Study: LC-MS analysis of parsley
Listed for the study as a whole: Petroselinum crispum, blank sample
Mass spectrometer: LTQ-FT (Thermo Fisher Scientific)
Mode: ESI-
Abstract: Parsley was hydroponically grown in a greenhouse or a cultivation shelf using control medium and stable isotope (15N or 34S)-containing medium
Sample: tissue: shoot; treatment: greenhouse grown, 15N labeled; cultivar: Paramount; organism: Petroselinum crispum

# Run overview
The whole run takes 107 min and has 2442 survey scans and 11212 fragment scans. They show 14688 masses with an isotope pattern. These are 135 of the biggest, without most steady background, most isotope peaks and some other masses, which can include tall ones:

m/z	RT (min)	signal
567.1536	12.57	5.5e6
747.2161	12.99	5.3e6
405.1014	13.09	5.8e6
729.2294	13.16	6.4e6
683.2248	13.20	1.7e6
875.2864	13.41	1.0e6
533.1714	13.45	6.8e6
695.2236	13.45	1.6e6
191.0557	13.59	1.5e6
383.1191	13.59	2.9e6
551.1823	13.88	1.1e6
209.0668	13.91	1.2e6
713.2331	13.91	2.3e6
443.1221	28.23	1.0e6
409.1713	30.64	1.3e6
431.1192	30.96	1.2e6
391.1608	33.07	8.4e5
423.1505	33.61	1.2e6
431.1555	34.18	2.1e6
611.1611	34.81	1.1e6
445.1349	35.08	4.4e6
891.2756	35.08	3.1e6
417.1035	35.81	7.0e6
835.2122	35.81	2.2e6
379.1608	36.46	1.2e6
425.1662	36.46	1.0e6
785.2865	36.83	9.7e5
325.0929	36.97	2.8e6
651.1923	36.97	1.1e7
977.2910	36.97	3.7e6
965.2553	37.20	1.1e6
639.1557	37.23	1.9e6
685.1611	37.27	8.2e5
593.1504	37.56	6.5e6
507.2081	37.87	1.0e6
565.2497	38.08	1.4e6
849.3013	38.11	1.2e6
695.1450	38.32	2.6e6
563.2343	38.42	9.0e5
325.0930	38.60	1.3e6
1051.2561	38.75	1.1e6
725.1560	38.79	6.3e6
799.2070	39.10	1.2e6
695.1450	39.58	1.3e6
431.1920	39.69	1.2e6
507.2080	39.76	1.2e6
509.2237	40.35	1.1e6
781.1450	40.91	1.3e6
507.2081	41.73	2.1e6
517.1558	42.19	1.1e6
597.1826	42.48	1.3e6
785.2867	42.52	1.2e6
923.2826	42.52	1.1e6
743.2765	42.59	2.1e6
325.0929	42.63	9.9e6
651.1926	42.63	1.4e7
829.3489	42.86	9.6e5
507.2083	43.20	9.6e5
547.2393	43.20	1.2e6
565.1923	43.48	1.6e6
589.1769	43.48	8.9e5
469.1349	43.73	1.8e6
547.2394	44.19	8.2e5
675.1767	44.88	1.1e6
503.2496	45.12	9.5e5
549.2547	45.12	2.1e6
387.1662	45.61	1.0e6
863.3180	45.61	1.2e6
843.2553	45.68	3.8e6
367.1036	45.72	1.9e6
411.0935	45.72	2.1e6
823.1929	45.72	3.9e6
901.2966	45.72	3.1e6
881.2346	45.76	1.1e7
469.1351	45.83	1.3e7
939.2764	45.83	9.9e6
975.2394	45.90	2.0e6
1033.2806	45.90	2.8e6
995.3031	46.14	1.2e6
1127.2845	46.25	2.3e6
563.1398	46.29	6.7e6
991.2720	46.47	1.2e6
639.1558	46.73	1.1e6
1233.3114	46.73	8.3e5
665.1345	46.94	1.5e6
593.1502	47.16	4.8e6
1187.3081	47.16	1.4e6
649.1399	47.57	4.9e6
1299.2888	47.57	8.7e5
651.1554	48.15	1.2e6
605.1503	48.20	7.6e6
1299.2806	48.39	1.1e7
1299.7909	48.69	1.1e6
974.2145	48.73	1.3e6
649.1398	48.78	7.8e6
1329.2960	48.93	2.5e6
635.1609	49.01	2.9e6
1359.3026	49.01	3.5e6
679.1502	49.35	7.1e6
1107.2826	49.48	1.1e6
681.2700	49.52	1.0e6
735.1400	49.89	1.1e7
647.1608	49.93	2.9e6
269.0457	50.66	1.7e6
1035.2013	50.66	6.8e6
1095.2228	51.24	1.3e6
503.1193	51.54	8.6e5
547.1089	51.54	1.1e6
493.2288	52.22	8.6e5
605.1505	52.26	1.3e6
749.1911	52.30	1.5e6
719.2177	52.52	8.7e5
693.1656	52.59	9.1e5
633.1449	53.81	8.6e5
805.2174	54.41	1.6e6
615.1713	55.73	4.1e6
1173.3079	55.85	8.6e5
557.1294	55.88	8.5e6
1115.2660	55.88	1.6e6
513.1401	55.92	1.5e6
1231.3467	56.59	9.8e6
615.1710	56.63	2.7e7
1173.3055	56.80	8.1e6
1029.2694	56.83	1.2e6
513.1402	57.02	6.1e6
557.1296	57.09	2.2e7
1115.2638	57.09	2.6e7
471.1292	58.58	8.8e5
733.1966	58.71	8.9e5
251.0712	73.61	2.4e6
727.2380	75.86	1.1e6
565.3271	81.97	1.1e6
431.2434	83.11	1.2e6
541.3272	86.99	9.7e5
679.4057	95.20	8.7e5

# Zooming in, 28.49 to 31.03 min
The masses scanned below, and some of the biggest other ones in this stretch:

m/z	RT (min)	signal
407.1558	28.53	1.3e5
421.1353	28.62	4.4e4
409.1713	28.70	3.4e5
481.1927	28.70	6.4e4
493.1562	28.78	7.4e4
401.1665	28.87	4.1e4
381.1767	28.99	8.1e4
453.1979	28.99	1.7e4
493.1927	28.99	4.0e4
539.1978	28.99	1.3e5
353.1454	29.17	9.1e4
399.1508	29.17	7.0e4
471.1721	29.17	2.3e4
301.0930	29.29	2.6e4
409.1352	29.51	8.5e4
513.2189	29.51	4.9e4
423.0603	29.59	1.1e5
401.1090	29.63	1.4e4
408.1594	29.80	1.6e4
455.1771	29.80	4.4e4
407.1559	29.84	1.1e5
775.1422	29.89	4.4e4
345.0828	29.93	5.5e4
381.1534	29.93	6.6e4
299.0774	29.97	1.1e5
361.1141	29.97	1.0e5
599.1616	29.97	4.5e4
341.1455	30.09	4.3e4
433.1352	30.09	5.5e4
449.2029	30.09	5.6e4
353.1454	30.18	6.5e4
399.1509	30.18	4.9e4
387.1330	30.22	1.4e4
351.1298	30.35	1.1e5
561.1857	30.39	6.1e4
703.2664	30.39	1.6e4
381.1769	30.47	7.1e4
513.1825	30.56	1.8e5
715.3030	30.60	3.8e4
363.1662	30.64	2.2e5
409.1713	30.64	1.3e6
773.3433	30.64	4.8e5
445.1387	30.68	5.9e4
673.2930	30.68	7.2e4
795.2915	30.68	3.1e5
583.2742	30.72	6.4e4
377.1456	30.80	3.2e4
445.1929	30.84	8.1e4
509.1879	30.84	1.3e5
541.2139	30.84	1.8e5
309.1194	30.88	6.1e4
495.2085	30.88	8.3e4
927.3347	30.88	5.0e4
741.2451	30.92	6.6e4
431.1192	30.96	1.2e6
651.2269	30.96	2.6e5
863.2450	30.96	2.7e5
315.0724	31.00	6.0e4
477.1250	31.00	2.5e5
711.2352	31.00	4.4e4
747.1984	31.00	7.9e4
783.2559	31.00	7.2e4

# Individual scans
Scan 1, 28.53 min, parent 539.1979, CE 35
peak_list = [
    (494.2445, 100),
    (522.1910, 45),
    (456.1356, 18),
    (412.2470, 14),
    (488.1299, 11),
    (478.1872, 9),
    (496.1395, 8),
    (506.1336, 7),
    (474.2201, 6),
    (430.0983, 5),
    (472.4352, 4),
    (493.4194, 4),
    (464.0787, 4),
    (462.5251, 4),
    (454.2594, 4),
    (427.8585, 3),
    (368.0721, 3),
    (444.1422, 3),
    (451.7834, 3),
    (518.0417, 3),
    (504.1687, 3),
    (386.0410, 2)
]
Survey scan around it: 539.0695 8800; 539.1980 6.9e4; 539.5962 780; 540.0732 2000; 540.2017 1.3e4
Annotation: Best ion formula, uncertain: C22H35O15-. A better scan would help confirm this. Much of the strong signal is not assigned to this ion.

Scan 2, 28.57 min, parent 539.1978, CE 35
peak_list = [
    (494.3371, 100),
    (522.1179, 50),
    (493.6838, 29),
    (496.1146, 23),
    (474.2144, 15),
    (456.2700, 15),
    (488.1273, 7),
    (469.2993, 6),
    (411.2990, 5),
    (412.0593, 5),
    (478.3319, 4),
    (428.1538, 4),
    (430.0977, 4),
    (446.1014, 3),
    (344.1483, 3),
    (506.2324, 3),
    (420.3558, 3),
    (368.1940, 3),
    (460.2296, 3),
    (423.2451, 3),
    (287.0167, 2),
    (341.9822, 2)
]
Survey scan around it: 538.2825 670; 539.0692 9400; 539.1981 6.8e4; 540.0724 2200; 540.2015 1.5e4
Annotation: Best ion formula, uncertain: C22H35O15-. A better scan would help confirm this. Much of the strong signal is not assigned to this ion.

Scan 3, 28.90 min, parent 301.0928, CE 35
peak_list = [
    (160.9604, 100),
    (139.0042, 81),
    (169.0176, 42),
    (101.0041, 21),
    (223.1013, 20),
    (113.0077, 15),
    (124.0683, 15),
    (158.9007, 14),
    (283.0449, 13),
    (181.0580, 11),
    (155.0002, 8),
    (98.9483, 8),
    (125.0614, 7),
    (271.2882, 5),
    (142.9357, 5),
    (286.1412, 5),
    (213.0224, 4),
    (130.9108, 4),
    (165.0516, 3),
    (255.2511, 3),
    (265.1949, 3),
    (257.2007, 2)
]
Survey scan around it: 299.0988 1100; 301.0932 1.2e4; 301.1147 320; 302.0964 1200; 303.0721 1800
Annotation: Best ion formula, uncertain: C13H17O8-. Much of the strong signal is not assigned to this ion.

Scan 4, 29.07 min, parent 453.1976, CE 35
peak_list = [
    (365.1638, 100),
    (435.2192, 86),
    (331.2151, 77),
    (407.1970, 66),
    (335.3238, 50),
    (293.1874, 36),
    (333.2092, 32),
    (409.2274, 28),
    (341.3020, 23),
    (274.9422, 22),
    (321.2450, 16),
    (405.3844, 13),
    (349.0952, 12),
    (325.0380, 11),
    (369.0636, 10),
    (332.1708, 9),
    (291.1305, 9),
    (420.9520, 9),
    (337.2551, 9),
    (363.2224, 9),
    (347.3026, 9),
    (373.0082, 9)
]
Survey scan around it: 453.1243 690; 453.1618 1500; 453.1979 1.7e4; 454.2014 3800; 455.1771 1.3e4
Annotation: Best ion formula, uncertain: C19H33O12-. This ion alone may not settle the call. Much of the strong signal is not assigned to this ion.

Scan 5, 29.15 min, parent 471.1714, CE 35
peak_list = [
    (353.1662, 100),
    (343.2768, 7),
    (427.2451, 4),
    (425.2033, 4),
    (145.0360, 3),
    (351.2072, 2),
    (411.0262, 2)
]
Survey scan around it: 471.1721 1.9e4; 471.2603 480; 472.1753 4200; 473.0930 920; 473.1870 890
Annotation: Candidate ion formulas, none certain: C31H23N2O3-, score 0.27.

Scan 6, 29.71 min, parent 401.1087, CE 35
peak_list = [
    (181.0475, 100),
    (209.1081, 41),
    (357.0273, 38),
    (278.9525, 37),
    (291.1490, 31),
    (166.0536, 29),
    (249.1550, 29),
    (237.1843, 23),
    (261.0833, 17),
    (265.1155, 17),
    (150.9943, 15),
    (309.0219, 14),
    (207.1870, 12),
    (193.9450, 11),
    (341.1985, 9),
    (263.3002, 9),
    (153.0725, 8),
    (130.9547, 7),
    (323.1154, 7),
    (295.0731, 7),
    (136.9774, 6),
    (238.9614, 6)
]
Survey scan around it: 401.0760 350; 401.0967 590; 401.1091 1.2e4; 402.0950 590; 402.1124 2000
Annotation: Best ion formula, uncertain: C17H21O11-. Much of the strong signal is not assigned to this ion.

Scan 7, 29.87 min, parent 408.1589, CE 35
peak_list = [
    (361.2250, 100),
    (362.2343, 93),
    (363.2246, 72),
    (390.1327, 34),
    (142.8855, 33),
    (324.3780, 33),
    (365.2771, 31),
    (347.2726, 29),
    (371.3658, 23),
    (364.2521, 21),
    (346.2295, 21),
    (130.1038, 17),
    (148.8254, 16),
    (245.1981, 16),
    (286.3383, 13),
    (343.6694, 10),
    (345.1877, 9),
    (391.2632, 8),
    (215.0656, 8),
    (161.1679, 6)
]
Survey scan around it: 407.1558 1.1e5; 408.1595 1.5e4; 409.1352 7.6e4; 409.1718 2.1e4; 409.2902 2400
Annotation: Best ion formula, uncertain: C17H27O11-. The selected precursor is its M+1 isotope peak.

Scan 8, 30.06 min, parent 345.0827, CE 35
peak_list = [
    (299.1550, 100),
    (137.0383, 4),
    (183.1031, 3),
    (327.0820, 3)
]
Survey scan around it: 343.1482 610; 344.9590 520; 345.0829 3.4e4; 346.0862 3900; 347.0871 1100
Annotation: Best ion formula, uncertain: C14H17O10-. This ion alone may not settle the call. Much of the strong signal is not assigned to this ion.

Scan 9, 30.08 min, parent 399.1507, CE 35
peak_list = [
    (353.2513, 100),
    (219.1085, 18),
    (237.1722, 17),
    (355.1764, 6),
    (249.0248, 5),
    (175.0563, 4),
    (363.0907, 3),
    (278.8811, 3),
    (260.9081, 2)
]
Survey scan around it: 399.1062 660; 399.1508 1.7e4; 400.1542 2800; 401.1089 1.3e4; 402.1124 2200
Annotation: The ion is C15H27O12-. A better scan would help confirm this. Much of the strong signal is not assigned to this ion.

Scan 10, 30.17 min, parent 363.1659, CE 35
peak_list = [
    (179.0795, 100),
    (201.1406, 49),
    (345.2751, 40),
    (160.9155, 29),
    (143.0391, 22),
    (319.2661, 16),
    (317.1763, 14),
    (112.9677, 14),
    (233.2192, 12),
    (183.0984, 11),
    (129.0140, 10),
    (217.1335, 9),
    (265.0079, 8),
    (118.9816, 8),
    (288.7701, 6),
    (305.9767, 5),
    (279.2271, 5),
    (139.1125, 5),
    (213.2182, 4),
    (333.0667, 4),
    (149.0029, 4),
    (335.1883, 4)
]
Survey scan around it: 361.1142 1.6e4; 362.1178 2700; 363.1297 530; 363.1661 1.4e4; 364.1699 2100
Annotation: Best ion formula, uncertain: C16H27O9-. This ion alone may not settle the call. Much of the strong signal is not assigned to this ion.

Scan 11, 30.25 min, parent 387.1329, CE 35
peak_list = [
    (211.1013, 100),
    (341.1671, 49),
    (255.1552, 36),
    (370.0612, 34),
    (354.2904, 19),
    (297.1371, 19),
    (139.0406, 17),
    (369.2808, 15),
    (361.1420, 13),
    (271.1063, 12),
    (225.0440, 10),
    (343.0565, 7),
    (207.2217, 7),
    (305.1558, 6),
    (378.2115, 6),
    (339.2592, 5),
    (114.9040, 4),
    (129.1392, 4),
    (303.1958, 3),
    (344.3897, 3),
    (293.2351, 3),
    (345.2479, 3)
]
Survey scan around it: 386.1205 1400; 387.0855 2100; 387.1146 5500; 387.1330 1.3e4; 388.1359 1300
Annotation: Precursor loses C6H8O6 to 211.1013.

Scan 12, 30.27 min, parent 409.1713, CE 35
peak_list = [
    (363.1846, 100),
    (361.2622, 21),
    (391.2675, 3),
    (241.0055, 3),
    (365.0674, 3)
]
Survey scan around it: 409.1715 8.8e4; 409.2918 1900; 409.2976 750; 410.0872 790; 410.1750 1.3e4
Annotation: Best ion formula, uncertain: C17H29O11-. A better scan would help confirm this. Much of the strong signal is not assigned to this ion.

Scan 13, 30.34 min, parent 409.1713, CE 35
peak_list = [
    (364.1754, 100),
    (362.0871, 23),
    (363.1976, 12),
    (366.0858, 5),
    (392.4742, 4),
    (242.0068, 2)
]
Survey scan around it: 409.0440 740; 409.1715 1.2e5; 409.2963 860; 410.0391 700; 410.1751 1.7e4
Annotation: Best ion formula, uncertain: C17H29O11-. A better scan would help confirm this.

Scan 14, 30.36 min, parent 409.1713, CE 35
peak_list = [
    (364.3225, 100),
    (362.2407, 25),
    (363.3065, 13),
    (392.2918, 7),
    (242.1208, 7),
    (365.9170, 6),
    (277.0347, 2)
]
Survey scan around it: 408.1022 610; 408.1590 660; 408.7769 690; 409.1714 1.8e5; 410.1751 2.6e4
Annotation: Best ion formula, uncertain: C17H29O11-. A better scan would help confirm this. Much of the strong signal is not assigned to this ion.

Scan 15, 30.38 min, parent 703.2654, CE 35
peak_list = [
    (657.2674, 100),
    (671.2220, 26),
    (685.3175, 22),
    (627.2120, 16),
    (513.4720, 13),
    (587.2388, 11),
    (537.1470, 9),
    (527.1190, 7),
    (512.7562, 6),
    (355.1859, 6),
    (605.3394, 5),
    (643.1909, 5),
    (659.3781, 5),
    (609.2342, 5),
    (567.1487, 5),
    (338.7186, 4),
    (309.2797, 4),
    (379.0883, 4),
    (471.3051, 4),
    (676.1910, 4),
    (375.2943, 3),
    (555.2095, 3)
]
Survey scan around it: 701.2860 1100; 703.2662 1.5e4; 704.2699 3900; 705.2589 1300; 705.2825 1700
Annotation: Best ion formula, uncertain: C28H47O20-.

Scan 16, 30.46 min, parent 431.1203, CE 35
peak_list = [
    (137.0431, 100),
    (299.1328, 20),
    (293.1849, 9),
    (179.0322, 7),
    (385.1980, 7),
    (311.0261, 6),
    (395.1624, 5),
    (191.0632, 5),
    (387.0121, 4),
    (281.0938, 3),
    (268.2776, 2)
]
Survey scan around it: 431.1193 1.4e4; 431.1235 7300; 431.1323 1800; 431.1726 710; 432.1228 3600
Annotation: No annotation.

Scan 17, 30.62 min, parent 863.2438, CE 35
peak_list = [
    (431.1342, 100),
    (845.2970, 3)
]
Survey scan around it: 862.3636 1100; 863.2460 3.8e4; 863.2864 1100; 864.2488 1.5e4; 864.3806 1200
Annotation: Best ion formula, uncertain: C36H47O24-. A better scan would help confirm this.
Peak assignments:
431.1342 C22H23O9-

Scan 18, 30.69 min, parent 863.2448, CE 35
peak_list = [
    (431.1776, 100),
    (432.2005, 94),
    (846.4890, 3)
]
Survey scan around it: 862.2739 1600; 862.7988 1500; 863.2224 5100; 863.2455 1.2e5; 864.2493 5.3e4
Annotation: Best ion formula, uncertain: C36H47O24-. A better scan would help confirm this.
Peak assignments:
431.1776 C16H31O13-
432.2005 C20H32O10-•

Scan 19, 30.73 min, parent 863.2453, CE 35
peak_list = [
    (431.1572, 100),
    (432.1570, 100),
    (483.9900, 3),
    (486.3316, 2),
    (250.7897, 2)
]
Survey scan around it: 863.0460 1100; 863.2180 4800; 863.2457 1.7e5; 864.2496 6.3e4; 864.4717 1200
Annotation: Best ion formula, uncertain: C36H47O24-.
Peak assignments:
431.1572 C19H27O11-
432.1570 C26H24O6-•

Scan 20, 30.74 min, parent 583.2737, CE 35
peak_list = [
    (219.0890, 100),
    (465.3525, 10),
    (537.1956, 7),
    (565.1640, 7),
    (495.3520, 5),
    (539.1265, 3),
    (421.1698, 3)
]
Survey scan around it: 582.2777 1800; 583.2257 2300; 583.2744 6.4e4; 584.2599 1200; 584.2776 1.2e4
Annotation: Candidate ion formulas, none certain: C23H44N4O11P-, score 0.44; C27H44N4O6PS-, score 0.22.

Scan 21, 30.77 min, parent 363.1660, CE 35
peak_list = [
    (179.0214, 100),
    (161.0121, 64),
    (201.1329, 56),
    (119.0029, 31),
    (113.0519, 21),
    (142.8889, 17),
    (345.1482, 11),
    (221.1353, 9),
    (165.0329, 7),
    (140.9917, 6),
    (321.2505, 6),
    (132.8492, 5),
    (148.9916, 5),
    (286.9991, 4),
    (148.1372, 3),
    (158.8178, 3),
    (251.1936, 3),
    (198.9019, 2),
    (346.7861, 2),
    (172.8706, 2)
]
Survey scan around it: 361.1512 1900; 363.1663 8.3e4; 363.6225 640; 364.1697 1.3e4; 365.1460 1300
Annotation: Best ion formula, uncertain: C16H27O9-. This ion alone may not settle the call.

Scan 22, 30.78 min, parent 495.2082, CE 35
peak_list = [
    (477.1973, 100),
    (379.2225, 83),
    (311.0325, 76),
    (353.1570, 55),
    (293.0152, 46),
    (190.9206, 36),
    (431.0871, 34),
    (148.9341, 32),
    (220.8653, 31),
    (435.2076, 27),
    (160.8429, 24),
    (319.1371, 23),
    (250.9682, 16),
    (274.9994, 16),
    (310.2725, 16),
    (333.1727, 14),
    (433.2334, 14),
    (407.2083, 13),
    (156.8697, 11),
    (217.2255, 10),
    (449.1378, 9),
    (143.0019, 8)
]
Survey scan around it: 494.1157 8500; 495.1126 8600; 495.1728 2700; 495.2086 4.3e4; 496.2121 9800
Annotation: Best ion formula, uncertain: C21H35O13-. This ion alone may not settle the call. Much of the strong signal is not assigned to this ion.

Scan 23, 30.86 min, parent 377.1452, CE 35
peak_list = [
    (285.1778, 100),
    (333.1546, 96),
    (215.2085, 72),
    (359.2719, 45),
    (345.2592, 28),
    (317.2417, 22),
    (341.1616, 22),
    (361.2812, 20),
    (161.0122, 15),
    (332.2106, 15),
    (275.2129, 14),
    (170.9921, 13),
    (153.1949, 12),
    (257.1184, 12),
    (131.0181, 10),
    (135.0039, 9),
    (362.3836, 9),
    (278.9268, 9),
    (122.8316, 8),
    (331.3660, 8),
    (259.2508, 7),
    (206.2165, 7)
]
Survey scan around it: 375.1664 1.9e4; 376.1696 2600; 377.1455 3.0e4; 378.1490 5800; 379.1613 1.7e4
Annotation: Precursor loses CO2 to 333.1546.

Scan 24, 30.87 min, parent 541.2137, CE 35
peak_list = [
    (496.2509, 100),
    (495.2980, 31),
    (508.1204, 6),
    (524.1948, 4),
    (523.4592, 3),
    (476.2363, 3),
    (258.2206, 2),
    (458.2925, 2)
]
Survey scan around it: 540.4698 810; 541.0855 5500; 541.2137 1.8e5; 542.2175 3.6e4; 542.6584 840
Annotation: Best ion formula, uncertain: C22H37O15-. A better scan would help confirm this. Much of the strong signal is not assigned to this ion.

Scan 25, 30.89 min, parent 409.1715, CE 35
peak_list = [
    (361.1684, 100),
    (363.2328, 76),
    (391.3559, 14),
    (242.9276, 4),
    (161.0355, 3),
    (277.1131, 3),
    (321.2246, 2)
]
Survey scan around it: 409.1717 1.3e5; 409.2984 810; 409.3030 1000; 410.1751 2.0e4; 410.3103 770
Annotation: Best ion formula, uncertain: C17H29O11-. A better scan would help confirm this.

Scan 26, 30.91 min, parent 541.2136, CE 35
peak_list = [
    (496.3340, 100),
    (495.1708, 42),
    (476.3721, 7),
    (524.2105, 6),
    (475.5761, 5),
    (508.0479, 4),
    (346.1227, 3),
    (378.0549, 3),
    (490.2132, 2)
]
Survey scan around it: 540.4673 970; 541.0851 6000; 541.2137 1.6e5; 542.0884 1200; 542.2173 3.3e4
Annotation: Best ion formula, uncertain: C22H37O15-. A better scan would help confirm this. Much of the strong signal is not assigned to this ion.

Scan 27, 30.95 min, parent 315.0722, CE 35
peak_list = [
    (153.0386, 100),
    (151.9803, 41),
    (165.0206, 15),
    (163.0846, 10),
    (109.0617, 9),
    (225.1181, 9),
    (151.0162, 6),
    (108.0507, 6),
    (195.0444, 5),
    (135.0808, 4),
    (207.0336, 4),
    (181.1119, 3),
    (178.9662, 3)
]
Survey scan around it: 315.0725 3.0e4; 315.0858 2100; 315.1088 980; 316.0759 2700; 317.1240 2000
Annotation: Candidate ion formulas, none certain: C15H12FN4OS-, score 0.10.

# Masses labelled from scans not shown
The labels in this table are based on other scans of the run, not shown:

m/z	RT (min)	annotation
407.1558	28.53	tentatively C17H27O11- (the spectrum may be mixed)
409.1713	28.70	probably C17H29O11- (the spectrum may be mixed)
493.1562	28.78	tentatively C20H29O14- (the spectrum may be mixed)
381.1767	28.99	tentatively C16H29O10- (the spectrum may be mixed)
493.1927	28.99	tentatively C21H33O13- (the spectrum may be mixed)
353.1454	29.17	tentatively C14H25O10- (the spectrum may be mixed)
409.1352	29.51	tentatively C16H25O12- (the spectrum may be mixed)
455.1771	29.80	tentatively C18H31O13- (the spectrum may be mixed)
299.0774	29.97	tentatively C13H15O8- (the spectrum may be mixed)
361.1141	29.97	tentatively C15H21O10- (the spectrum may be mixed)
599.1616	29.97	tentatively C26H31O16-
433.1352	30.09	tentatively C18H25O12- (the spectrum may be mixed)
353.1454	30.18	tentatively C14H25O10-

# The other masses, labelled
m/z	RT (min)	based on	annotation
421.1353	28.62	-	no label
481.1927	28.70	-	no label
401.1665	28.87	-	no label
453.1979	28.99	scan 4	tentatively C19H33O12- (the spectrum may be mixed)
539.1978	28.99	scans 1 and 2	tentatively C22H35O15- (the spectrum may be mixed)
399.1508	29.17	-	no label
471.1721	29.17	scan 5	no label
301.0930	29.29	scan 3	tentatively C13H17O8- (the spectrum may be mixed)
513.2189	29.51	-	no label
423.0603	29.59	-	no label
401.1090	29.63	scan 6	tentatively C17H21O11- (the spectrum may be mixed)
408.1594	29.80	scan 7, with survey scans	probably an isotope peak of 407.1559
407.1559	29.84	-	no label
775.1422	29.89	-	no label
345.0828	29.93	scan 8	tentatively C14H17O10- (the spectrum may be mixed)
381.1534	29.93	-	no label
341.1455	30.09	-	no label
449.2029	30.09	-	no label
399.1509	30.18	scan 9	probably C15H27O12- (the spectrum may be mixed)
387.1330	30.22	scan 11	no label
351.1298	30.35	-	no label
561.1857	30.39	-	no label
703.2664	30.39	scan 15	tentatively C28H47O20-
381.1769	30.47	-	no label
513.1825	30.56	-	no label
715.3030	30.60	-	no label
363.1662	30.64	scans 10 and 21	tentatively C16H27O9- (the spectrum may be mixed)
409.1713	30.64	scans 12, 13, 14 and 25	tentatively C17H29O11- (the spectrum may be mixed)
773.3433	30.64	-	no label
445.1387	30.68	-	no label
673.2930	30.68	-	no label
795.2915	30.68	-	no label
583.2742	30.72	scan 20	no label
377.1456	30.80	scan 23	no label
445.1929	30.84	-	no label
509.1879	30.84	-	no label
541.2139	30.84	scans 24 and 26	tentatively C22H37O15- (the spectrum may be mixed)
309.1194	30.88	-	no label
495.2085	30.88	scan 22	tentatively C21H35O13- (the spectrum may be mixed)
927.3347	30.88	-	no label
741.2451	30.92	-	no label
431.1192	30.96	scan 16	no label
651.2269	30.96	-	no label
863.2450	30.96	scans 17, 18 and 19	tentatively C36H47O24-
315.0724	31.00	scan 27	no label
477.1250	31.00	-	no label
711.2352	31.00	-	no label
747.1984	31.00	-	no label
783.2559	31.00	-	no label